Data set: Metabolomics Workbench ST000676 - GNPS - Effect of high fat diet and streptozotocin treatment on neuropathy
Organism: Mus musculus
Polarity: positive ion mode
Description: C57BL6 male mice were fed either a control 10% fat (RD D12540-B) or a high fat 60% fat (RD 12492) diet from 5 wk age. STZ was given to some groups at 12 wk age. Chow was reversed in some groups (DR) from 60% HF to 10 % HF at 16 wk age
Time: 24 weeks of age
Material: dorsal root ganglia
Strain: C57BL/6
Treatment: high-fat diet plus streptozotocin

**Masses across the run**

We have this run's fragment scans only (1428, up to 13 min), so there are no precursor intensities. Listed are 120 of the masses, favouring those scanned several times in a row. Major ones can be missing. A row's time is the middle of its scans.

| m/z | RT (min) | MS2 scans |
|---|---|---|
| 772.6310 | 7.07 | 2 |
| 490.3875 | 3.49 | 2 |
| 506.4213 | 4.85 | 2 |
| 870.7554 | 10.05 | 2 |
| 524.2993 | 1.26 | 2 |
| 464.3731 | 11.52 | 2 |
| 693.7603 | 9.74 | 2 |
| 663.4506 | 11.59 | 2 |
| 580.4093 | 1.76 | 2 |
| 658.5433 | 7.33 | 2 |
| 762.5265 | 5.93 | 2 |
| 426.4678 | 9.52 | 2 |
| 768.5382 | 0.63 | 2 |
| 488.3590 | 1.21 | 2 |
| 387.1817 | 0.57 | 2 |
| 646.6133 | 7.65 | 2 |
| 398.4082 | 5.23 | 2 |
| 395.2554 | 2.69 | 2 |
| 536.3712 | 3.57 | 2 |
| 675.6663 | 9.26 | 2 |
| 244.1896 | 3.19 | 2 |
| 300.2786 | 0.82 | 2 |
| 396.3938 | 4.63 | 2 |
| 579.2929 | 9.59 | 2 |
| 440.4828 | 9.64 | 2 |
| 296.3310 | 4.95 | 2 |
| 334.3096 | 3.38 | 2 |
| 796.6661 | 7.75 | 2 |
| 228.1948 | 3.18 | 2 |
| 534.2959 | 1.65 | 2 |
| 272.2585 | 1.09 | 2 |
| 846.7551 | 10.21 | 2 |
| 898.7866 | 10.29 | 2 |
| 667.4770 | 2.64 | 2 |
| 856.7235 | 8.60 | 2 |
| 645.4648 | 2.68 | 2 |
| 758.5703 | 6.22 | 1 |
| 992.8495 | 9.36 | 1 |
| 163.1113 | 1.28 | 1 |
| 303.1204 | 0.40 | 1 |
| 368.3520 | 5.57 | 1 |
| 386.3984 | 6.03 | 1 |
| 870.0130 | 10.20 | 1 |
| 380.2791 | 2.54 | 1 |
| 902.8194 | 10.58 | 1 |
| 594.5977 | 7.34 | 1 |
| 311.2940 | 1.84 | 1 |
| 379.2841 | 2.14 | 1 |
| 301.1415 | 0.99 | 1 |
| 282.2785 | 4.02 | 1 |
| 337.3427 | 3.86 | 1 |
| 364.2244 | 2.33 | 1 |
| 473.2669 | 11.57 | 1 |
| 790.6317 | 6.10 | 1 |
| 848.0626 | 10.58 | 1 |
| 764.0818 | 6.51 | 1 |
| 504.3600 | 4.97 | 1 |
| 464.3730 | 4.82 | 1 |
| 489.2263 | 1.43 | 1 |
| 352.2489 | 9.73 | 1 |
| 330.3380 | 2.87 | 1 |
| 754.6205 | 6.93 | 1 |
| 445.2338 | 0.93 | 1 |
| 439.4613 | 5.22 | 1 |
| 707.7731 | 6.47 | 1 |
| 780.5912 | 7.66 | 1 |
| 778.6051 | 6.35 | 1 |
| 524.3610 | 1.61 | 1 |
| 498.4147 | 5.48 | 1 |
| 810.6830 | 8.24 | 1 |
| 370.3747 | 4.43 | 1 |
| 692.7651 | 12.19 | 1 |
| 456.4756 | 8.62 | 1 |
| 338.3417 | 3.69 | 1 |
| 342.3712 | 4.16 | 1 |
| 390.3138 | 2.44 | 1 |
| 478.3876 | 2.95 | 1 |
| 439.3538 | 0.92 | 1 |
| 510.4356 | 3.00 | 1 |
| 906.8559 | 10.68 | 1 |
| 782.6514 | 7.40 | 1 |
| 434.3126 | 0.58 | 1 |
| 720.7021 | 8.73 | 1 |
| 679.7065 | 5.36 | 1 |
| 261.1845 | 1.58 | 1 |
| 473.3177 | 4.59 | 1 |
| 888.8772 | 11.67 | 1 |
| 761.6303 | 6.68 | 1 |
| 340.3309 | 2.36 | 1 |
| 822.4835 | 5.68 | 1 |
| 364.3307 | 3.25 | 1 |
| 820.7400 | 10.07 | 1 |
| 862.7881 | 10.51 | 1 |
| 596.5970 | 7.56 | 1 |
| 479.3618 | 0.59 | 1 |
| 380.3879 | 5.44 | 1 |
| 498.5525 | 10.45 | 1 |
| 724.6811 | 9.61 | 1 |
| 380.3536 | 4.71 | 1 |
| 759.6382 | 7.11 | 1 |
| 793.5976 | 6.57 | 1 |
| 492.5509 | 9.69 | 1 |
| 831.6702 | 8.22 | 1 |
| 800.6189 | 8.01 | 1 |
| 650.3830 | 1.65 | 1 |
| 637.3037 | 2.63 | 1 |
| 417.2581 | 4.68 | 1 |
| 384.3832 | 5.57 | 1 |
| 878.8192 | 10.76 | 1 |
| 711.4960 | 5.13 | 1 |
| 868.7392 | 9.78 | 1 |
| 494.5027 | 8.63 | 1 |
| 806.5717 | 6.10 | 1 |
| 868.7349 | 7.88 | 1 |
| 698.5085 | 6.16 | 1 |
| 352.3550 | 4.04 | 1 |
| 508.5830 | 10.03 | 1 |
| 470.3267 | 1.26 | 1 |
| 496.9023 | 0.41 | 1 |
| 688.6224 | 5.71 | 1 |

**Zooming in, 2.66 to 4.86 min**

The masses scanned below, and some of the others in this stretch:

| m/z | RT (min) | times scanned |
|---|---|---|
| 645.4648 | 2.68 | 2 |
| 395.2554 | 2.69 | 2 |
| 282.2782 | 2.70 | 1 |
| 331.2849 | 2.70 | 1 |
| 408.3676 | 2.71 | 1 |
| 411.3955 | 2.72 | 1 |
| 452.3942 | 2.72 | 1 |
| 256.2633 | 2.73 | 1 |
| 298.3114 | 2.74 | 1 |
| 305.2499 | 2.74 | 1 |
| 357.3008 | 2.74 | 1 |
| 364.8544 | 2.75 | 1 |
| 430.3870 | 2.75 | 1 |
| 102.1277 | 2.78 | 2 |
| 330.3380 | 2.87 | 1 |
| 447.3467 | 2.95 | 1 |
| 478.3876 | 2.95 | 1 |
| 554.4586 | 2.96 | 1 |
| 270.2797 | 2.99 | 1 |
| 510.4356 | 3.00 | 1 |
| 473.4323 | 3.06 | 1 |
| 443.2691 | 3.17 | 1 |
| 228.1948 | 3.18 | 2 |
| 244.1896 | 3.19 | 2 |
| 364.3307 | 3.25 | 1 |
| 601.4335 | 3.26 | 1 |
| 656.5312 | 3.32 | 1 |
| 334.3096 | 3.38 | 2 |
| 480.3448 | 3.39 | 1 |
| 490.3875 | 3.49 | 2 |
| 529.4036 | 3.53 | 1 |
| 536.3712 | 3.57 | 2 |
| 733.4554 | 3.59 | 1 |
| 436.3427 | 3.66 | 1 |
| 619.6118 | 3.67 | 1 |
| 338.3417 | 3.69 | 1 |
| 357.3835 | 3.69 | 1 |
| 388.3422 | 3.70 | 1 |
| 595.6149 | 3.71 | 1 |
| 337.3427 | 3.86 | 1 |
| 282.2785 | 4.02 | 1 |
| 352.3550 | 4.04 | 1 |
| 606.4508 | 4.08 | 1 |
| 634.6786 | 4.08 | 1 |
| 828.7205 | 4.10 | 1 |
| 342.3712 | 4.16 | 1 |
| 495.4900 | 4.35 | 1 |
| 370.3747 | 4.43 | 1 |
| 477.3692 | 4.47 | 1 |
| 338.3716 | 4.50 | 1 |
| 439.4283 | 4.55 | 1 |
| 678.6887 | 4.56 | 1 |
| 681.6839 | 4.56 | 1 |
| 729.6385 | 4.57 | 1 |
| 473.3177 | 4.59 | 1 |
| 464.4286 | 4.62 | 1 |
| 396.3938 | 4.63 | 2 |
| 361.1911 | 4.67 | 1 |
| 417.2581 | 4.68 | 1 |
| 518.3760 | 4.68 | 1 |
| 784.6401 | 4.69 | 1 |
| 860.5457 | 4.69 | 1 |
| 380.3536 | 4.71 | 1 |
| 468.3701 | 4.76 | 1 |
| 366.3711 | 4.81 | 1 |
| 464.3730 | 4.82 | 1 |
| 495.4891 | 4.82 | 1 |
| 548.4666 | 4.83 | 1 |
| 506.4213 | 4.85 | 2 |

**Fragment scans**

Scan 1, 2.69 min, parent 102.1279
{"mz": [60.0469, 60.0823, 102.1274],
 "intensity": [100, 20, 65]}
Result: Best ion formula, uncertain: C6H16N+.

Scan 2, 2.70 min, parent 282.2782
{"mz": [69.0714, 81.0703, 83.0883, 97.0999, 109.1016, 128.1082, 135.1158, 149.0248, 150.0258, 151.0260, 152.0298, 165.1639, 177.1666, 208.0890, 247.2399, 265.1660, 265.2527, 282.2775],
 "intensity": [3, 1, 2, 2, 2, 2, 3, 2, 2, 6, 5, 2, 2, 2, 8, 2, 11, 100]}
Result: Best ion formula, uncertain: C18H36NO+.

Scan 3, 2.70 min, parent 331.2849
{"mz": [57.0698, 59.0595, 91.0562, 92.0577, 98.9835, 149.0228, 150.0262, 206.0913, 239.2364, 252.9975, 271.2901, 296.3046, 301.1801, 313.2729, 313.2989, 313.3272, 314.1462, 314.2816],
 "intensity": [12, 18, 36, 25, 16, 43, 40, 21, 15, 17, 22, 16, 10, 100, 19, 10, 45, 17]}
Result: A weak lead: MG 16:0, C19H38O4, [M+H]+.

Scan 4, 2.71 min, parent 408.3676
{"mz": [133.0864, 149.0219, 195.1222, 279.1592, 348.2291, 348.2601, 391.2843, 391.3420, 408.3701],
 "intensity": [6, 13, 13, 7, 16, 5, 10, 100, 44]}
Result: C22H50NO5+; most likely C22H46O5 as [M+NH4]+. No structure assigned. Class: Organooxygen compounds. This scan alone may not settle the call.
Peak formulas, by exact mass: 408.3701 precursor; 391.3420 C22H47O5+ (NH3 lost); 195.1222 C8H19O5+
Chance of each structure for C22H46O5 [M+NH4]+: 2-[2-[2-(2-tetradecoxyethoxy)ethoxy]ethoxy]ethanol, CCCCCCCCCCCCCCOCCOCCOCCOCCO 0.41; not listed 0.59

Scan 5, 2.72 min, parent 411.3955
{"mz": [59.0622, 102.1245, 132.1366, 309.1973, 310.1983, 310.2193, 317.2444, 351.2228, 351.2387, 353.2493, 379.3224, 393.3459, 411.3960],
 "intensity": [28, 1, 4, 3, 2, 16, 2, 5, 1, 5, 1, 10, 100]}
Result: Ion formula C25H51N2O2+; adduct and structure open. Another ion of the same compound would help confirm this.

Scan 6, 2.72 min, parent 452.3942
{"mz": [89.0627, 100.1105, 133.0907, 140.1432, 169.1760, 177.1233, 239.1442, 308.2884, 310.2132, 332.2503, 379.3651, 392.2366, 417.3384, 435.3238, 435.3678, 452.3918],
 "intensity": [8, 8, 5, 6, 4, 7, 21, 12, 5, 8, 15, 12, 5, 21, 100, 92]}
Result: [M+NH4]+ of C24H50O6; a weak lead is CCCCCCCCCCCCCCOCCOCCOCCOCCOCCO or something close to it. This scan alone may not settle the call.
Peak formulas, by exact mass: 452.3918 precursor; 435.3678 C24H51O6+ (NH3 lost)

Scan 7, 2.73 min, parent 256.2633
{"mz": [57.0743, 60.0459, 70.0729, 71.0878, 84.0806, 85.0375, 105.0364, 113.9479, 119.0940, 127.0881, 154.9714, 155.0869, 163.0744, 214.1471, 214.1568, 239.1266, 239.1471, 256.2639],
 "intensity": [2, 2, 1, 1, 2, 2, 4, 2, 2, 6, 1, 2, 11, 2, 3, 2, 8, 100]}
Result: Best ion formula, uncertain: C16H34NO+.

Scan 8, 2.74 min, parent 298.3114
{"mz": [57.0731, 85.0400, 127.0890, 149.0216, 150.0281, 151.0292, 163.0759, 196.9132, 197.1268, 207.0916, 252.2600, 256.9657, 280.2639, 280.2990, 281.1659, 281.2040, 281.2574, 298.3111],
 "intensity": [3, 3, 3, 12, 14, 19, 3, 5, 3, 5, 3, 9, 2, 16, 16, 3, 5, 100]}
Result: Best ion formula, uncertain: C19H40NO+.

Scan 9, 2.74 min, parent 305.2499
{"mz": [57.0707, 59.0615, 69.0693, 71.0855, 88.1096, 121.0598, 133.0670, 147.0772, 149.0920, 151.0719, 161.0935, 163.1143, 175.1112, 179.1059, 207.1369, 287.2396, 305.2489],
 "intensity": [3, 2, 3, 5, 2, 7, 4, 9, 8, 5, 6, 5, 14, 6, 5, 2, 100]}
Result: Best ion formula, uncertain: C20H33O2+. This scan alone may not settle the call.

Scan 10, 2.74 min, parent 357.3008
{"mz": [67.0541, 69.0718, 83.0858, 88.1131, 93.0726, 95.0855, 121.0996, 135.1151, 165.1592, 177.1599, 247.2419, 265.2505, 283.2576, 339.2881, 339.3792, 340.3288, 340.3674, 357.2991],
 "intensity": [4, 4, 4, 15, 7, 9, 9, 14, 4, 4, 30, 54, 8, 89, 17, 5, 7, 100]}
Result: C21H41O4+; most likely C21H40O4 as [M+H]+. No structure assigned. This scan alone may not settle the call.
Peak formulas, by exact mass: 357.2991 precursor; 339.2881 C21H39O3+ (H2O lost); 247.2419 C18H31+; 95.0855 C7H11+; 83.0858 C6H11+; 67.0541 C5H7+

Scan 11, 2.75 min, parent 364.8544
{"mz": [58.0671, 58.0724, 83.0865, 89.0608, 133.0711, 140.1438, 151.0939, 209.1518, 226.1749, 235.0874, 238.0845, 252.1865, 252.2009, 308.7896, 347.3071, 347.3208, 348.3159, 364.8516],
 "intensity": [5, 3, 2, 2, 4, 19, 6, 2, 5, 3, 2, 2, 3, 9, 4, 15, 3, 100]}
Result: Precursor loses C4H8 to 308.7896. Small ions: 140.1438 C9H18N+.

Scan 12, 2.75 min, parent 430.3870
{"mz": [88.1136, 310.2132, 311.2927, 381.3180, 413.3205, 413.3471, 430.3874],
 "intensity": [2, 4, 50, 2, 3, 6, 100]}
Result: Best ion formula, uncertain: C25H52NO4+. This scan alone may not settle the call.
Peak formulas, by exact mass: 430.3874 precursor; 311.2927 C20H39O2+ (C5H13NO2 lost)

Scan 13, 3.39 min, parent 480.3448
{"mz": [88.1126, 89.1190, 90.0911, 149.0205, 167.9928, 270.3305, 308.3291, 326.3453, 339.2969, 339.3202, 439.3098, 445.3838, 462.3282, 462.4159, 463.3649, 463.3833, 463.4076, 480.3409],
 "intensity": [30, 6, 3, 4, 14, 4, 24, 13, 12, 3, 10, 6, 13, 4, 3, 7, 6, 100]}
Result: Small ions: 90.0911 C4H12NO+, 88.1126 C5H14N+. Candidate ion formulas, none certain: C24H51NO6P+ 0.08.

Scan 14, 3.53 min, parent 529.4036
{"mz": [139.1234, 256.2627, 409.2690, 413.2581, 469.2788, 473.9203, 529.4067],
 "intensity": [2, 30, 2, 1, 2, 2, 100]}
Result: Small ions: 139.1234 C8H15N2+. Candidate ion formulas, none certain: C29H57N2O4S+ 0.11.

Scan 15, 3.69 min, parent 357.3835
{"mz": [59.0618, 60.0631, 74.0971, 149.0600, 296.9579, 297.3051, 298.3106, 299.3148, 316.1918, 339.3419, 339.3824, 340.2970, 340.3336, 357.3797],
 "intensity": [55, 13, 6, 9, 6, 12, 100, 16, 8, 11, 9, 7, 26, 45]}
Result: Precursor loses C3H9N to 298.3106. Small ions: 74.0971 C4H12N+.

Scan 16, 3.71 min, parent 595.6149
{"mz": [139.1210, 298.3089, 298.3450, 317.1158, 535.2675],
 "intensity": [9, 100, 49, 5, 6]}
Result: Possibly a dimer of the ion at 298.3089. Candidate ion formulas, none certain: C38H79N2O2+ 0.34.

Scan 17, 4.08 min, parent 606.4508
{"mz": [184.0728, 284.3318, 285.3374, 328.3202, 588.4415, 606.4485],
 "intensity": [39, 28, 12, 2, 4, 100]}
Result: C32H65NO7P+; most likely C32H64NO7P as [M+H]+. No structure assigned. Class: Glycerophospholipids.
Peak formulas, by exact mass: 606.4485 precursor; 588.4415 C32H63NO6P+ (H2O lost); 328.3202 C20H42NO2+; 284.3318 C19H42N+; 184.0728 C5H15NO4P+

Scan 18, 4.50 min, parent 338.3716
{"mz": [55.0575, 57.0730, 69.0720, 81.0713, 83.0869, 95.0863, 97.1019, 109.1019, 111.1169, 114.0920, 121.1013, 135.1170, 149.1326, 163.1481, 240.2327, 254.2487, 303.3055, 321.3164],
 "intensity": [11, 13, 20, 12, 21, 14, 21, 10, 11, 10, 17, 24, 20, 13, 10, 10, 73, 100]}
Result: Small ions: 135.1170 C10H15+, 121.1013 C9H13+, 114.0920 C6H12NO+, 111.1169 C8H15+, 109.1019 C8H13+, 97.1019 C7H13+, 95.0863 C7H11+.

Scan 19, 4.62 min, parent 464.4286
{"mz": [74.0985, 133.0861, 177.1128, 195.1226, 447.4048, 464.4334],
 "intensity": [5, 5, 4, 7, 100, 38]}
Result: [M+NH4]+ of C26H54O5; a weak lead is 2-[2-[2-(2-octadecoxyethoxy)ethoxy]ethoxy]ethanol, CCCCCCCCCCCCCCCCCCOCCOCCOCCOCCO or something close to it. Class: Organooxygen compounds.
Peak formulas, by exact mass: 464.4334 precursor; 447.4048 C26H55O5+ (NH3 lost); 195.1226 C8H19O5+

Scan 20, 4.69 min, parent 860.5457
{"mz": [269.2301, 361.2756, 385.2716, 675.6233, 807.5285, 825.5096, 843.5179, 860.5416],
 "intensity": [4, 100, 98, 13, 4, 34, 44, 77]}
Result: Ion formula C48H79NO10P+; adduct and structure open. Class: Glycerophospholipids.
Peak formulas, by exact mass: 860.5416 precursor; 843.5179 C48H76O10P+ (NH3 lost); 825.5096 C48H74O9P+ (H2O + NH3 lost)

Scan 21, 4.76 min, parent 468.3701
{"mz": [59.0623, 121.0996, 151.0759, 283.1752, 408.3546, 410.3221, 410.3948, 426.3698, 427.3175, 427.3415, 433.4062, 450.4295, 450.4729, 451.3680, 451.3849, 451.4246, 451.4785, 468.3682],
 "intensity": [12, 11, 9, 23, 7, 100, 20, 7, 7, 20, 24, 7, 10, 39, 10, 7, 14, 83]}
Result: Small ions: 151.0759 C9H11O2+.

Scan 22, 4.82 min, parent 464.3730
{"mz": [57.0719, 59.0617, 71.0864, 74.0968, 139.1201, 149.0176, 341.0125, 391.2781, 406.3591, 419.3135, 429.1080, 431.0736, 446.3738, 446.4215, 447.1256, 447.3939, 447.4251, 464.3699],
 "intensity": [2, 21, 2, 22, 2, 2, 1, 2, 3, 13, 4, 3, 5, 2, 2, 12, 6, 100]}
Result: Best ion formula, uncertain: C28H50NO4+. This scan alone may not settle the call.

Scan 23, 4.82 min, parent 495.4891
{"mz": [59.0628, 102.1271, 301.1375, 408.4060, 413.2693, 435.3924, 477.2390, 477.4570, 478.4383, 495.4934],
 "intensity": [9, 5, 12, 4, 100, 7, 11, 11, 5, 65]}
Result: Best ion formula, uncertain: C31H63N2O2+. Another ion of the same compound would help confirm this.

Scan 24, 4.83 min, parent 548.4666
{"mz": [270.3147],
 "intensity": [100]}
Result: Candidate ion formulas, none certain: C34H62NO4+ 0.67.

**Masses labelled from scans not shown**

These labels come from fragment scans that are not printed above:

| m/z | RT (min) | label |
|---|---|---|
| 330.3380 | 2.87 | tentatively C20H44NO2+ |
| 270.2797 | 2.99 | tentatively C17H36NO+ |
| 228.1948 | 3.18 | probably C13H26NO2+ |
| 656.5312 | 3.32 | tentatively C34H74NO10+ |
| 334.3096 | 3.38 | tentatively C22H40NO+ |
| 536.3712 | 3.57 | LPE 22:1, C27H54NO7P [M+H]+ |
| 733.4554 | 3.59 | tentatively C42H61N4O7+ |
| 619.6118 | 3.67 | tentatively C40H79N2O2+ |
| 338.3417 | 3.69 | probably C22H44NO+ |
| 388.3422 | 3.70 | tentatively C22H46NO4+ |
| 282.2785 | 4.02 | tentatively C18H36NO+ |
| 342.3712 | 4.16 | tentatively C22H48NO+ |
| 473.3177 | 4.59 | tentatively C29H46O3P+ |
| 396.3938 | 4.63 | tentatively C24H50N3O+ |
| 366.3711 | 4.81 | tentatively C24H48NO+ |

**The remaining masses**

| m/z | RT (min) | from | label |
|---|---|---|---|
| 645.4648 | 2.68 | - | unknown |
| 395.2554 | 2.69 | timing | probably [M+K]+ of the molecule that gives 357.3008 (C21H40O4) |
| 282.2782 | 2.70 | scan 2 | tentatively C18H36NO+ |
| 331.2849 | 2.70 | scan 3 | tentatively MG 16:0, C19H38O4 [M+H]+ |
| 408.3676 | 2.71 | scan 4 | probably C22H46O5 [M+NH4]+ |
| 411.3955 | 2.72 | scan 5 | probably C25H51N2O2+ |
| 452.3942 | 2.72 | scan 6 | tentatively CCCCCCCCCCCCCCOCCOCCOCCOCCOCCO or an isomer, C24H50O6 [M+NH4]+, usually a lab contaminant |
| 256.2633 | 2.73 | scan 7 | tentatively C16H34NO+ |
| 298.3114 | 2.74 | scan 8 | tentatively C19H40NO+ |
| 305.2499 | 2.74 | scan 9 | tentatively C20H33O2+ |
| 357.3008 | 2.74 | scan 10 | probably C21H40O4 [M+H]+ |
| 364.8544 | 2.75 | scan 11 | unknown |
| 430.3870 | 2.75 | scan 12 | tentatively C25H52NO4+ |
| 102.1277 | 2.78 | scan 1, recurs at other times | tentatively C6H16N+ (perhaps background, or a peak's tail) |
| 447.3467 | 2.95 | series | probably an ethoxylated polymer, one of a series 44.026 Da apart in neutral mass |
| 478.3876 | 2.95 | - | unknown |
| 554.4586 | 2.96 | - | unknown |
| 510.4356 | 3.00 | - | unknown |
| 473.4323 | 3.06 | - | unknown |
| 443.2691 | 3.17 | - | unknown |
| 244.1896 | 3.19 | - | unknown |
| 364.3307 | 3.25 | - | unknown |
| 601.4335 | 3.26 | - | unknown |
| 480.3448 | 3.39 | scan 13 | unknown |
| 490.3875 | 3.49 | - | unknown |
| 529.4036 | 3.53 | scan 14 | unknown |
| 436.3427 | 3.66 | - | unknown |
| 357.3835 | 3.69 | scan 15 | unknown |
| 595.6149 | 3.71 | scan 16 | unknown |
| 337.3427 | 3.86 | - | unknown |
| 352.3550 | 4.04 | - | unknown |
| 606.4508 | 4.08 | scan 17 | probably C32H64NO7P [M+H]+ |
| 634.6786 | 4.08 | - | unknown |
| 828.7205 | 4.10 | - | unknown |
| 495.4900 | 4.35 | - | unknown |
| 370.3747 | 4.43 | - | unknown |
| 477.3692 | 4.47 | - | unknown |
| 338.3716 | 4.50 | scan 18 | unknown |
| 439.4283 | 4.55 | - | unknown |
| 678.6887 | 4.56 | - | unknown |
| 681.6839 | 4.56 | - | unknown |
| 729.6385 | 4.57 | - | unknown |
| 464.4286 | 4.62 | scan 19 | tentatively 2-[2-[2-(2-octadecoxyethoxy)ethoxy]ethoxy]ethanol or an isomer, C26H54O5 [M+NH4]+, usually a lab contaminant |
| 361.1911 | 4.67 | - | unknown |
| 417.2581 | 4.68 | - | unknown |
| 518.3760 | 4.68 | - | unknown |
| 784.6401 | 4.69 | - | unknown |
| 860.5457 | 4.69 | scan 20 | C48H79NO10P+ |
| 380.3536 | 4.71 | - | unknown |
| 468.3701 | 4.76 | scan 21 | unknown |
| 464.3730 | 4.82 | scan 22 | tentatively C28H50NO4+ |
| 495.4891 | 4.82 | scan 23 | tentatively C31H63N2O2+ |
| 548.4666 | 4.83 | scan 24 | unknown |
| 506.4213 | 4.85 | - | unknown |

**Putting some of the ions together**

- At 2.74 min, 2 masses probably come from one molecule, C21H40O4: 357.3008 [M+H]+ and 395.2554 [M+K]+.